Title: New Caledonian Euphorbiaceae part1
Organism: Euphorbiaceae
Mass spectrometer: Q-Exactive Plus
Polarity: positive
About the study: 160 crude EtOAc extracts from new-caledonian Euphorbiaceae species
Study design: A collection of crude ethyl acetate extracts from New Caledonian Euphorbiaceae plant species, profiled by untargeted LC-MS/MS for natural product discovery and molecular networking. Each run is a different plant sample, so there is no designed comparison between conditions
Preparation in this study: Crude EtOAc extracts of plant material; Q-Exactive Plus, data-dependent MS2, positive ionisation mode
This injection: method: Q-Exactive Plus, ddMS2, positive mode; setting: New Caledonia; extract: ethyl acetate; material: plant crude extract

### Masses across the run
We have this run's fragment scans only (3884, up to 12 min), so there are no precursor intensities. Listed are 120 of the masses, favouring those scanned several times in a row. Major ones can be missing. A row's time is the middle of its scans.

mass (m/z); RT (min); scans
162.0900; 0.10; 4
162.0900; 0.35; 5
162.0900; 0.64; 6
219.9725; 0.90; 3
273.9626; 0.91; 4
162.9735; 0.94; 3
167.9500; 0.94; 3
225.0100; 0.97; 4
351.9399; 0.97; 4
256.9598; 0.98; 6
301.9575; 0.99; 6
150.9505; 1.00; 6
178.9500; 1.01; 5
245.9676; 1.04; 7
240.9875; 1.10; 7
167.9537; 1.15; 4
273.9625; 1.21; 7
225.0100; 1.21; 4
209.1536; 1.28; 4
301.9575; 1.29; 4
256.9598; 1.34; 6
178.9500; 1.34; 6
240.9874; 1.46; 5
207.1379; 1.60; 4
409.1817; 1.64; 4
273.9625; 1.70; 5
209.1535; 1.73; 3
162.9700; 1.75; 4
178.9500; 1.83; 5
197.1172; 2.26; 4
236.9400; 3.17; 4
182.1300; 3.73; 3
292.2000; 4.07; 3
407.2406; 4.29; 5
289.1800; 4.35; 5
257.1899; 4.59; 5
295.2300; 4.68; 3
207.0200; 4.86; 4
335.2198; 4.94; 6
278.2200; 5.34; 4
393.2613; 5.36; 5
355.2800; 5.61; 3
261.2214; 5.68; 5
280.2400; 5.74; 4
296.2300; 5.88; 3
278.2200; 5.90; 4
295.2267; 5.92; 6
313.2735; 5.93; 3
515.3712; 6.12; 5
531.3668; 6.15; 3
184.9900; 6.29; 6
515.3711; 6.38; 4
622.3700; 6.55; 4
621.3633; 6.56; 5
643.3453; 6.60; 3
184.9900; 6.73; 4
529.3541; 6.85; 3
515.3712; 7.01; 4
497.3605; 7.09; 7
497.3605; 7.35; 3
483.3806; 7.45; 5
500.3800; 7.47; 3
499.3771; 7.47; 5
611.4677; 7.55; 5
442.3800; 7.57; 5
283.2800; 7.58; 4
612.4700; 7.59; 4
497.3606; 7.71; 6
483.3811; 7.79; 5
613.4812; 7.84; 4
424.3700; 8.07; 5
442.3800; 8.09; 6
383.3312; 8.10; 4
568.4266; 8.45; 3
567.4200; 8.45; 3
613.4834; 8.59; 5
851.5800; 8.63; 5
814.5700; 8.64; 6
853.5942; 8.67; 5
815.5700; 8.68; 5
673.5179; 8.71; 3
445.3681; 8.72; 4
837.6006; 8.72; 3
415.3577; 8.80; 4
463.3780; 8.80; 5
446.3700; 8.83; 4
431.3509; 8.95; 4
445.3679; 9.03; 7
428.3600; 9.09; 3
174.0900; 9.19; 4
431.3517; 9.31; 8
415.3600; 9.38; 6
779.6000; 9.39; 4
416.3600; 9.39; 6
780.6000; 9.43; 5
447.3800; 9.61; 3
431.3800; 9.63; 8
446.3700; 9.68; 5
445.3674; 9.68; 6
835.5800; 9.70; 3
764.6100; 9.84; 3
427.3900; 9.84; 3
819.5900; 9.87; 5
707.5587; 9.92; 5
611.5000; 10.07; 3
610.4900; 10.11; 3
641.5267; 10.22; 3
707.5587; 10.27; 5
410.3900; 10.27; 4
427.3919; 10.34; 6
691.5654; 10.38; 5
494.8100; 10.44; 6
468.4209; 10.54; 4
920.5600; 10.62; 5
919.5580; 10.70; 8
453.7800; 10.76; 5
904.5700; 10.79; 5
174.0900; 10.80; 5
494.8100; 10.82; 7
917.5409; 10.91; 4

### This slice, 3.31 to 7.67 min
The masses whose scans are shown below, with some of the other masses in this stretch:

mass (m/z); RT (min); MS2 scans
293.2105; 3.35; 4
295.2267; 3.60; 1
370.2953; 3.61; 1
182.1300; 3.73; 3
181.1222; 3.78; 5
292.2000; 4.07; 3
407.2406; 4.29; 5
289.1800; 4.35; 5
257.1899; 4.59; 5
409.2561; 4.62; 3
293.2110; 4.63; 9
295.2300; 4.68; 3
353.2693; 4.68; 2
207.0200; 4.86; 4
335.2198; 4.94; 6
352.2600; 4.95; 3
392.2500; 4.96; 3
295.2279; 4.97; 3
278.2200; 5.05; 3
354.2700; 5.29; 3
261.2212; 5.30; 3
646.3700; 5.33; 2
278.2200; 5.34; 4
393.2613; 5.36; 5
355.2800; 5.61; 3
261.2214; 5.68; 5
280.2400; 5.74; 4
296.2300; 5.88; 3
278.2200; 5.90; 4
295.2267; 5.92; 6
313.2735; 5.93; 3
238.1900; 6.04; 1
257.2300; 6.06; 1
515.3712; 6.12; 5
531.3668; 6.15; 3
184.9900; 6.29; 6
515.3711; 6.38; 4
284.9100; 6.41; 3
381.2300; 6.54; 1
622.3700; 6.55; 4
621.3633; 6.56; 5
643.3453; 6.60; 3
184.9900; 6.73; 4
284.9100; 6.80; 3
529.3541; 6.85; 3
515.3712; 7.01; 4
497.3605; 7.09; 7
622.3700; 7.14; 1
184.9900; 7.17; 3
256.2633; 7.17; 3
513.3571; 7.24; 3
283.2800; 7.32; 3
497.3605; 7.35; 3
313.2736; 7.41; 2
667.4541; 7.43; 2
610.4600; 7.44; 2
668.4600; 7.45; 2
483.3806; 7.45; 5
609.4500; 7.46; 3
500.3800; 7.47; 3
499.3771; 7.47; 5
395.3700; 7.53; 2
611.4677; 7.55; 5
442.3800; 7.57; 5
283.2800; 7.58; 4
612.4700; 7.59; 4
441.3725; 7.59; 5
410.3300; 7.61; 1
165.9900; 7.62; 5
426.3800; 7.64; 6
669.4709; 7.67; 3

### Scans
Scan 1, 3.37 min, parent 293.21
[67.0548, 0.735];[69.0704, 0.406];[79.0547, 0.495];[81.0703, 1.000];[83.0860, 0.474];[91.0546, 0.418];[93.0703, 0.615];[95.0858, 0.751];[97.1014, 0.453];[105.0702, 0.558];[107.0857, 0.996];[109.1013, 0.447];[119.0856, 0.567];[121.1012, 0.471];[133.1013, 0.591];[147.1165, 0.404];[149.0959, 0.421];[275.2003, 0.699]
[M+H-H2O]+ of FA 18:3;O2, C18H30O4; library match, given at the level the spectrum supports. Class: fatty acid.
Assigned peaks:
  67.0548: C5H7+
  69.0704: C5H9+
  79.0547: C6H7+
  81.0703: C6H9+
  83.0860: C6H11+
  91.0546: C7H7+
  93.0703: C7H9+
  95.0858: C7H11+
  97.1014: C7H13+
  105.0702: C8H9+
  107.0857: C8H11+
  109.1013: C8H13+
  119.0856: C9H11+
  147.1165: C11H15+
  149.0959: C10H13O+
  275.2003: C18H27O2+ (loss of H2O)

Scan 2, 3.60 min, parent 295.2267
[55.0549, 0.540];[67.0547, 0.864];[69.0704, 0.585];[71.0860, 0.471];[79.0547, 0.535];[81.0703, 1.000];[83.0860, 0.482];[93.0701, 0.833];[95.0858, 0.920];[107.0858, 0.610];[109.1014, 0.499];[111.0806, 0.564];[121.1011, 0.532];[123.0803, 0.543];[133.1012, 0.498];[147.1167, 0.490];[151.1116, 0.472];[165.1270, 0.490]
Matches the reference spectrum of FA 18:3;O: C18H30O3, ion [M+H]+. Compound class: fatty acid.
Assigned peaks:
  55.0549: C4H7+
  67.0547: C5H7+
  69.0704: C5H9+
  71.0860: C5H11+
  79.0547: C6H7+
  81.0703: C6H9+
  83.0860: C6H11+
  93.0701: C7H9+
  95.0858: C7H11+
  107.0858: C8H11+
  109.1014: C8H13+
  123.0803: C8H11O+
  147.1167: C11H15+
  151.1116: C10H15O+
  165.1270: C11H17O+

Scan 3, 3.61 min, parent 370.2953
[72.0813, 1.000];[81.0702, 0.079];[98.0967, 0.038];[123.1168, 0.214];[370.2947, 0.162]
Putatively Methyl 1,2,2,6,6-pentamethyl-4-piperidinyl sebacate (C21H39NO4, [M+H]+): O(C)C(=O)CCCCCCCCC(=O)OC1CC(C)(C)N(C)C(C)(C)C1.
Assigned peaks:
  72.0813: C4H10N+
  81.0702: C6H9+
  98.0967: C6H12N+
  123.1168: C9H15+
  370.2947: C21H40NO4+ precursor

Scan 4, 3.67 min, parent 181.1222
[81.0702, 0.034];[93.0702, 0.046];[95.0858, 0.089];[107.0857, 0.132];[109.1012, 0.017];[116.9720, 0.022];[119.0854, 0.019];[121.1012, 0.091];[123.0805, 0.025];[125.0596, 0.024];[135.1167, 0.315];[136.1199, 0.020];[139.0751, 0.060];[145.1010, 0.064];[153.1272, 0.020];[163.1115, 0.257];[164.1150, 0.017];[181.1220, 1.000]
Level 2: Dihydroactinidiolide | C11H16O2 | [M+H]+ | CC1(C)CCCC2(C)OC(=O)C=C12. Compound class: Benzofurans.
Assigned peaks:
  81.0702: C6H9+
  93.0702: C7H9+ (loss of C4H8O2)
  95.0858: C7H11+ (loss of C4H6O2)
  107.0857: C8H11+ (loss of C3H6O2)
  109.1012: C8H13+ (loss of C3H4O2)
  119.0854: C9H11+ (loss of C2H6O2)
  123.0805: C8H11O+ (loss of C3H6O)
  125.0596: C7H9O2+ (loss of C4H8)
  139.0751: C8H11O2+ (loss of C3H6)
  145.1010: C11H13+ (loss of 2 H2O)
  153.1272: C10H17O+ (loss of CO)
  163.1115: C11H15O+ (loss of H2O)
  181.1220: C11H17O2+ precursor

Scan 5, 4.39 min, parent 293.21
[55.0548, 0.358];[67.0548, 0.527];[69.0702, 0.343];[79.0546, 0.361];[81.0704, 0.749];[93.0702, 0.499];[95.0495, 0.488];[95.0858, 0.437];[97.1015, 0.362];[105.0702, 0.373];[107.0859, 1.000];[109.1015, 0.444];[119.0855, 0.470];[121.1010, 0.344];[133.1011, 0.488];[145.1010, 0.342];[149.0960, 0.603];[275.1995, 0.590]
C18H30O4, seen as [M+H-H2O]+: FA 18:3;O2. Compound class: fatty acid.
Assigned peaks:
  55.0548: C4H7+
  67.0548: C5H7+
  69.0702: C5H9+
  79.0546: C6H7+
  81.0704: C6H9+
  93.0702: C7H9+
  95.0495: C6H7O+
  95.0858: C7H11+
  97.1015: C7H13+
  105.0702: C8H9+
  107.0859: C8H11+
  109.1015: C8H13+
  119.0855: C9H11+
  145.1010: C11H13+
  149.0960: C10H13O+

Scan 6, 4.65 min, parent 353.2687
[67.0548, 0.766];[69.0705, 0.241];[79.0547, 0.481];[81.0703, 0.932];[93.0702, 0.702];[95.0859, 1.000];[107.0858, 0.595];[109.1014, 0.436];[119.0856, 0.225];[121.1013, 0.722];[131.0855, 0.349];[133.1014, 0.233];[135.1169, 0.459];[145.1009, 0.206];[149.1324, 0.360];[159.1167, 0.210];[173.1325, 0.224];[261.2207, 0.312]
[M+H]+ of MG 18:3, C21H36O4; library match, given at the level the spectrum supports. Belongs to monoacylglycerol.
Assigned peaks:
  67.0548: C5H7+
  69.0705: C5H9+
  79.0547: C6H7+
  81.0703: C6H9+
  93.0702: C7H9+
  95.0859: C7H11+
  107.0858: C8H11+
  109.1014: C8H13+
  119.0856: C9H11+
  131.0855: C10H11+
  145.1009: C11H13+
  149.1324: C11H17+
  159.1167: C12H15+
  173.1325: C13H17+
  261.2207: C18H29O+ (loss of C3H8O3)

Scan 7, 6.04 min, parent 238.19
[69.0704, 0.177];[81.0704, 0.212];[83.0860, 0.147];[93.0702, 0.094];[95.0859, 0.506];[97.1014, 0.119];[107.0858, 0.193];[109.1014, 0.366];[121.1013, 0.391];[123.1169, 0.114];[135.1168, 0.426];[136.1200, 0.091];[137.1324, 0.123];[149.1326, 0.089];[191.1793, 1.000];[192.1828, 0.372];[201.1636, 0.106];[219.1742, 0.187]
By mass alone: 149.1326 C11H17+, 137.1324 C10H17+, 123.1169 C9H15+, 109.1014 C8H13+, 107.0858 C8H11+, 97.1014 C7H13+, 95.0859 C7H11+, 93.0702 C7H9+, 83.0860 C6H11+, 81.0704 C6H9+, 69.0704 C5H9+.

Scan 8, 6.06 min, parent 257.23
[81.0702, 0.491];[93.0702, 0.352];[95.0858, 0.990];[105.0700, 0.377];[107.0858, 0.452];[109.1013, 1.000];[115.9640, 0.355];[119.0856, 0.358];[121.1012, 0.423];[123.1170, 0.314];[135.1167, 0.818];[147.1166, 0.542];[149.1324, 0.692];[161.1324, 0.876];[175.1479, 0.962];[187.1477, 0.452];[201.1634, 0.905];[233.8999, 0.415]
Not annotated.

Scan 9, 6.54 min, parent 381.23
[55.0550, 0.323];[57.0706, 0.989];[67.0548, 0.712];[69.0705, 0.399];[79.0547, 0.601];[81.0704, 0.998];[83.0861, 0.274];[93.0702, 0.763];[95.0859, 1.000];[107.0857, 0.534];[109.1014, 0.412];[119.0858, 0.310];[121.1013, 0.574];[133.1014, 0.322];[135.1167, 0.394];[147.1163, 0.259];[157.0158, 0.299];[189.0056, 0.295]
By mass alone: 119.0858 C9H11+, 109.1014 C8H13+, 107.0857 C8H11+, 95.0859 C7H11+, 93.0702 C7H9+, 83.0861 C6H11+, 81.0704 C6H9+, 79.0547 C6H7+, 69.0705 C5H9+, 67.0548 C5H7+.

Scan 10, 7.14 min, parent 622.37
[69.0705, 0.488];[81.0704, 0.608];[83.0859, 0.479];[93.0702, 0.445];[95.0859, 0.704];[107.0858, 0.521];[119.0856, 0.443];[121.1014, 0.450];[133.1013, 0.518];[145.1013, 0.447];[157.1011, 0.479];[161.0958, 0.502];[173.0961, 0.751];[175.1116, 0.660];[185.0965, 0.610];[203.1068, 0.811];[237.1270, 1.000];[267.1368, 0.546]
By mass alone: 157.1011 C12H13+, 145.1013 C11H13+, 119.0856 C9H11+, 107.0858 C8H11+, 95.0859 C7H11+, 93.0702 C7H9+, 83.0859 C6H11+, 81.0704 C6H9+, 69.0705 C5H9+.

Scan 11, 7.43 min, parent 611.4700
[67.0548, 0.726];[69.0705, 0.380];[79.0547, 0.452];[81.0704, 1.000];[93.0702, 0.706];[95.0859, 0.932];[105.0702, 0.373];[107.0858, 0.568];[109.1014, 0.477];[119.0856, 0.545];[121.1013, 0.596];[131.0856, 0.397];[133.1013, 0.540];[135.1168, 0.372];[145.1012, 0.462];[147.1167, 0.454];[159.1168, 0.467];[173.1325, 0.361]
By mass alone: 173.1325 C13H17+, 159.1168 C12H15+, 147.1167 C11H15+, 145.1012 C11H13+, 131.0856 C10H11+, 119.0856 C9H11+, 109.1014 C8H13+, 107.0858 C8H11+, 105.0702 C8H9+, 95.0859 C7H11+, 93.0702 C7H9+, 81.0704 C6H9+, 79.0547 C6H7+, 69.0705 C5H9+, 67.0548 C5H7+.

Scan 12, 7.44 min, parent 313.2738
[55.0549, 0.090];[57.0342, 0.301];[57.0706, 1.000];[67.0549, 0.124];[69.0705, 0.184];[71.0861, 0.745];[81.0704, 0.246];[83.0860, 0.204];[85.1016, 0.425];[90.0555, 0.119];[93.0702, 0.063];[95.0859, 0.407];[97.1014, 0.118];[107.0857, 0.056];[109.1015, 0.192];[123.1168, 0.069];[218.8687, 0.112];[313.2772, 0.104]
By mass alone: 123.1168 C9H15+, 109.1015 C8H13+, 107.0857 C8H11+, 97.1014 C7H13+, 95.0859 C7H11+, 93.0702 C7H9+, 90.0555 C3H8NO2+, 85.1016 C6H13+, 83.0860 C6H11+, 81.0704 C6H9+, 71.0861 C5H11+, 69.0705 C5H9+, 67.0549 C5H7+, 55.0549 C4H7+.

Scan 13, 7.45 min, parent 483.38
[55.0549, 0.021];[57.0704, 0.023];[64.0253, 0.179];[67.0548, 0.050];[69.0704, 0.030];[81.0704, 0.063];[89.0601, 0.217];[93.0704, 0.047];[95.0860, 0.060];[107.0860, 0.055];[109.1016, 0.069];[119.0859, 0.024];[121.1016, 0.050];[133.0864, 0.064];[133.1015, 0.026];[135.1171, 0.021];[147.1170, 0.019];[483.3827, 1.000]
By mass alone: 147.1170 C11H15+, 119.0859 C9H11+, 109.1016 C8H13+, 107.0860 C8H11+, 95.0860 C7H11+, 93.0704 C7H9+, 89.0601 C4H9O2+, 81.0704 C6H9+, 69.0704 C5H9+, 67.0548 C5H7+, 57.0704 C4H9+, 55.0549 C4H7+. Often a marker: 89.0601 (polyethylene glycol unit); isomers are possible.

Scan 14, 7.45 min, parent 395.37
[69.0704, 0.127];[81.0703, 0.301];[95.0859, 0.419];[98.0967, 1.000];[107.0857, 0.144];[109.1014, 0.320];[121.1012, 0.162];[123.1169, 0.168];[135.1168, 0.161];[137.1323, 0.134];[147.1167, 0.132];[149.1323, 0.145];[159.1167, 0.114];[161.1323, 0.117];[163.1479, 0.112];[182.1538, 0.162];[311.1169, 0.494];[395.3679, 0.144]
By mass alone: 163.1479 C12H19+, 161.1323 C12H17+, 159.1167 C12H15+, 149.1323 C11H17+, 147.1167 C11H15+, 137.1323 C10H17+, 123.1169 C9H15+, 109.1014 C8H13+, 107.0857 C8H11+, 98.0967 C6H12N+, 95.0859 C7H11+, 81.0703 C6H9+, 69.0704 C5H9+.

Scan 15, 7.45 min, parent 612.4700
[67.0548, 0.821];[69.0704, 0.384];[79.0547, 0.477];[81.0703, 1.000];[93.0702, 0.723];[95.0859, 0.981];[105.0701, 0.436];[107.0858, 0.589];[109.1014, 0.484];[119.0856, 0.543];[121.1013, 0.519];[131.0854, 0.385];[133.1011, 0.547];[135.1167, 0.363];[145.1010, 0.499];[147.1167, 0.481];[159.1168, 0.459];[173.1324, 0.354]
The ion is C39H63O5+. The selected precursor is its M+1 isotope peak. Confidence 0.97.

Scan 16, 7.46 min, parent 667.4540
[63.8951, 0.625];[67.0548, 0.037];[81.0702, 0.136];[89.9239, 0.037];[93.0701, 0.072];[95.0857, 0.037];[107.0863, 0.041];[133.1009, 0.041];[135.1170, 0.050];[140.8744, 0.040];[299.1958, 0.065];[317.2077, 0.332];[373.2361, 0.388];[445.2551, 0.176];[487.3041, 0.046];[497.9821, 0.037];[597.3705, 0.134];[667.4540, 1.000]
By mass alone: 95.0857 C7H11+, 93.0701 C7H9+, 81.0702 C6H9+, 67.0548 C5H7+.

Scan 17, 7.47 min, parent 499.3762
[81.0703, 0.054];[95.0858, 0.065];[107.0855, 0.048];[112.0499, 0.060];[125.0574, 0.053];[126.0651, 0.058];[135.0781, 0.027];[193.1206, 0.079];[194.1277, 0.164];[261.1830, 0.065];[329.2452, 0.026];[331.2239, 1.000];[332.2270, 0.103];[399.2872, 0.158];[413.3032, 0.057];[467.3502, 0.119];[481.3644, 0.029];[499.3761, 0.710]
By mass alone: 95.0858 C7H11+, 81.0703 C6H9+.

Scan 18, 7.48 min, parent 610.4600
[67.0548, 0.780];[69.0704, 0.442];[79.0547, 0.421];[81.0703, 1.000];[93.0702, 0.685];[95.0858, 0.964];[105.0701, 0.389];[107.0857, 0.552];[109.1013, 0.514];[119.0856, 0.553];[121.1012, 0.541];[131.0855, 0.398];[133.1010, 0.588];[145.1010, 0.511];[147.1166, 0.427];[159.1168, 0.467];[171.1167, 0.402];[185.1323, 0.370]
By mass alone: 171.1167 C13H15+, 159.1168 C12H15+, 147.1166 C11H15+, 145.1010 C11H13+, 131.0855 C10H11+, 119.0856 C9H11+, 109.1013 C8H13+, 107.0857 C8H11+, 105.0701 C8H9+, 95.0858 C7H11+, 93.0702 C7H9+, 81.0703 C6H9+, 79.0547 C6H7+, 69.0704 C5H9+, 67.0548 C5H7+.

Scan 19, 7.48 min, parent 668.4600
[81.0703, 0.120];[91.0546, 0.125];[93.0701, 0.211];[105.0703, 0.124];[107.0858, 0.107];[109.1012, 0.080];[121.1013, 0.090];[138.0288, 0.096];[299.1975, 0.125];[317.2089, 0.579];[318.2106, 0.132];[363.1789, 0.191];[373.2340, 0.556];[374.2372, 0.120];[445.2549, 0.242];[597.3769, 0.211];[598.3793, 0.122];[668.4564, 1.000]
By mass alone: 109.1012 C8H13+, 107.0858 C8H11+, 105.0703 C8H9+, 93.0701 C7H9+, 91.0546 C7H7+, 81.0703 C6H9+. Often a marker: 91.0546 (benzyl or tropylium); isomers are possible.

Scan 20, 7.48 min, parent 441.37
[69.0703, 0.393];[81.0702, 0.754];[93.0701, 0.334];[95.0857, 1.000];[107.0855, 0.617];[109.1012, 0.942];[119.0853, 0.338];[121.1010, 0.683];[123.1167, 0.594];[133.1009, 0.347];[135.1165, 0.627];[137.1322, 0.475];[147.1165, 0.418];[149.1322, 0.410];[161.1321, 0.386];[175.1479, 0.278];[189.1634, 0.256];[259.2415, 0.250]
By mass alone: 161.1321 C12H17+, 149.1322 C11H17+, 147.1165 C11H15+, 137.1322 C10H17+, 123.1167 C9H15+, 119.0853 C9H11+, 109.1012 C8H13+, 107.0855 C8H11+, 95.0857 C7H11+, 93.0701 C7H9+, 81.0702 C6H9+, 69.0703 C5H9+.

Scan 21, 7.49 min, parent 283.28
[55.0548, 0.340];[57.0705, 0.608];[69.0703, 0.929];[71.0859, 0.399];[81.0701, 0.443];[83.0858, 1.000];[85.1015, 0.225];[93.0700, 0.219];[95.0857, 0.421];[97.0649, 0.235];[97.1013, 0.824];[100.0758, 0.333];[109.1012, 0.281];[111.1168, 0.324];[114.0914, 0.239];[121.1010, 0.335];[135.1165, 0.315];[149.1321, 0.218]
By mass alone: 83.0858 C6H11+, 81.0701 C6H9+, 71.0859 C5H11+, 69.0703 C5H9+, 57.0705 C4H9+, 55.0548 C4H7+.

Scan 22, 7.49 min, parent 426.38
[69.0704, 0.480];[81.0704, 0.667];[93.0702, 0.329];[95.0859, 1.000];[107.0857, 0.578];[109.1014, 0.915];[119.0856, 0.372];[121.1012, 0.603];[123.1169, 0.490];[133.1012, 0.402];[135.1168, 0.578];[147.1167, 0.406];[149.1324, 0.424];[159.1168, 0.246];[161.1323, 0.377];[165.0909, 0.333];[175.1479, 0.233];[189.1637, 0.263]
By mass alone: 161.1323 C12H17+, 159.1168 C12H15+, 149.1324 C11H17+, 147.1167 C11H15+, 123.1169 C9H15+, 119.0856 C9H11+, 109.1014 C8H13+, 107.0857 C8H11+, 95.0859 C7H11+, 93.0702 C7H9+, 81.0704 C6H9+, 69.0704 C5H9+.

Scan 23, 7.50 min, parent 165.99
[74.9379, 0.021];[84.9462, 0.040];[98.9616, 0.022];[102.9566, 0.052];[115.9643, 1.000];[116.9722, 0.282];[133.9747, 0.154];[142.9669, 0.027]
Likely inorganic or metal-containing ion. Confidence 0.80.

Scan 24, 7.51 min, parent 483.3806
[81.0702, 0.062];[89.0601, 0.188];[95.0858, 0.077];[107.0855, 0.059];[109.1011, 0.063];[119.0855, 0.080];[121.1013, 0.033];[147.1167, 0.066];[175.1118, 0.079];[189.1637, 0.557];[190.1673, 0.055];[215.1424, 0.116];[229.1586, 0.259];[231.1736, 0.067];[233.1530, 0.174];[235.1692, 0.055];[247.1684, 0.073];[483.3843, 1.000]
By mass alone: 147.1167 C11H15+, 119.0855 C9H11+, 109.1011 C8H13+, 107.0855 C8H11+, 95.0858 C7H11+, 89.0601 C4H9O2+, 81.0702 C6H9+. Often a marker: 89.0601 (polyethylene glycol unit); isomers are possible.

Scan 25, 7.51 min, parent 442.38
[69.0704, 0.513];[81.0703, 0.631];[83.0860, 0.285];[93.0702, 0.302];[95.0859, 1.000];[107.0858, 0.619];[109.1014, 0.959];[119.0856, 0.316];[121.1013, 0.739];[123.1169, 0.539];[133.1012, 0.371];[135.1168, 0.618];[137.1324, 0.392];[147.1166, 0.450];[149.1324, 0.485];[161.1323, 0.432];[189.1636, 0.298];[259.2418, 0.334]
By mass alone: 161.1323 C12H17+, 149.1324 C11H17+, 147.1166 C11H15+, 137.1324 C10H17+, 123.1169 C9H15+, 119.0856 C9H11+, 109.1014 C8H13+, 107.0858 C8H11+, 95.0859 C7H11+, 93.0702 C7H9+, 83.0860 C6H11+, 81.0703 C6H9+, 69.0704 C5H9+.

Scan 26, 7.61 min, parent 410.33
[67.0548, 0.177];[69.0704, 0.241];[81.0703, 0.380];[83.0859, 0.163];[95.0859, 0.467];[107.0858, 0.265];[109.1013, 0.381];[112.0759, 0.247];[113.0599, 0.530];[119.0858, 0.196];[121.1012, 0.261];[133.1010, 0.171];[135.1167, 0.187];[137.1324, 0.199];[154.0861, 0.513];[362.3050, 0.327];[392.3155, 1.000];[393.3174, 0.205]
By mass alone: 154.0861 C8H12NO2+, 137.1324 C10H17+, 119.0858 C9H11+, 113.0599 C6H9O2+, 112.0759 C6H10NO+, 109.1013 C8H13+, 107.0858 C8H11+, 95.0859 C7H11+, 83.0859 C6H11+, 81.0703 C6H9+, 69.0704 C5H9+, 67.0548 C5H7+.

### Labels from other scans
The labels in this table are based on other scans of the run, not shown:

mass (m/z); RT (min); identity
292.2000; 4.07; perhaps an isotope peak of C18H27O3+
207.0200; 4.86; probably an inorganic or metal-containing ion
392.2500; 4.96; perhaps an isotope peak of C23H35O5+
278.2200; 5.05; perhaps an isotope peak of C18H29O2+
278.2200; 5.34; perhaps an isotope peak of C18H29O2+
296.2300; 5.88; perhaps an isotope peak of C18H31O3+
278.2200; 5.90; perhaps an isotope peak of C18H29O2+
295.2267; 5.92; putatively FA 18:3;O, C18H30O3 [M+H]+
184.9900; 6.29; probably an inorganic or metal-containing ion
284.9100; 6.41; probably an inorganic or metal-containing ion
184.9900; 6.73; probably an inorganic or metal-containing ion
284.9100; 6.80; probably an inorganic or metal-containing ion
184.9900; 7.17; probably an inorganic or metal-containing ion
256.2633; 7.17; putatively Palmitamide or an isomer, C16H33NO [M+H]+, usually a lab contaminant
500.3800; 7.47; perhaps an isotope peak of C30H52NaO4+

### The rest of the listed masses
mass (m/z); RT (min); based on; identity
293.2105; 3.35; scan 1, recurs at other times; putatively FA 18:3;O2, C18H30O4 [M+H-H2O]+ (perhaps background, or a peak's tail)
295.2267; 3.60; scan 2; putatively FA 18:3;O, C18H30O3 [M+H]+
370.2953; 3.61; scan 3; putatively Methyl 1,2,2,6,6-pentamethyl-4-piperidinyl sebacate, C21H39NO4 [M+H]+, usually a lab contaminant
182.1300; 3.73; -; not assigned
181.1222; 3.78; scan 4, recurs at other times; putatively Dihydroactinidiolide, C11H16O2 [M+H]+ (perhaps background, or a peak's tail)
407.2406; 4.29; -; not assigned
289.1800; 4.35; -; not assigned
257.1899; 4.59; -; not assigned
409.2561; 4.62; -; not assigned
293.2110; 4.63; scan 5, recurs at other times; putatively FA 18:3;O2, C18H30O4 [M+H-H2O]+ (perhaps background, or a peak's tail)
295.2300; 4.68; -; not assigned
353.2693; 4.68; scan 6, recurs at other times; putatively MG 18:3, C21H36O4 [M+H]+ (perhaps background, or a peak's tail)
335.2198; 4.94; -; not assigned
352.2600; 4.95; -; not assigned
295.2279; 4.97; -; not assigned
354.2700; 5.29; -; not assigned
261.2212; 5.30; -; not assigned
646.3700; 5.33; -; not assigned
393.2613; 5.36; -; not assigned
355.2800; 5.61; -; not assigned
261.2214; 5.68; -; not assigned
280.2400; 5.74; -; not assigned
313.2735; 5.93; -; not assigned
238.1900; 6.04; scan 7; not assigned
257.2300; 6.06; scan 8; not assigned
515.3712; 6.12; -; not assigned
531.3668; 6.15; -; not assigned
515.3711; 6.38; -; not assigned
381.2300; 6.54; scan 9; not assigned
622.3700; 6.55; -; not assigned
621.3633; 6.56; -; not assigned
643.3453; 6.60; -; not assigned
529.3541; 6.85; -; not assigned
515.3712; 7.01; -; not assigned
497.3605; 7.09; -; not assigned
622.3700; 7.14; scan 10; not assigned
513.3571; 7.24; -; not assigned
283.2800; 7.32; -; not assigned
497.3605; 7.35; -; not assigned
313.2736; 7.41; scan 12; not assigned
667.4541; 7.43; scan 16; not assigned
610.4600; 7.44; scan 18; not assigned
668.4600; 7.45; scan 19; not assigned
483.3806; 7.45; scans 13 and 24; not assigned
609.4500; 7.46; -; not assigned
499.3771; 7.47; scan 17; not assigned
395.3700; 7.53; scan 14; not assigned
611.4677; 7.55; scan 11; not assigned
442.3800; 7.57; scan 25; not assigned
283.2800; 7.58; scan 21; not assigned
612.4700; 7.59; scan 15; perhaps an isotope peak of C39H63O5+
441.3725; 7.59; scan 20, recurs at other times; not assigned (perhaps background, or a peak's tail)
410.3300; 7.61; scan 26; not assigned
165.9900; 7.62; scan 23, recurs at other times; probably an inorganic or metal-containing ion (perhaps background, or a peak's tail)
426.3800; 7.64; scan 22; not assigned
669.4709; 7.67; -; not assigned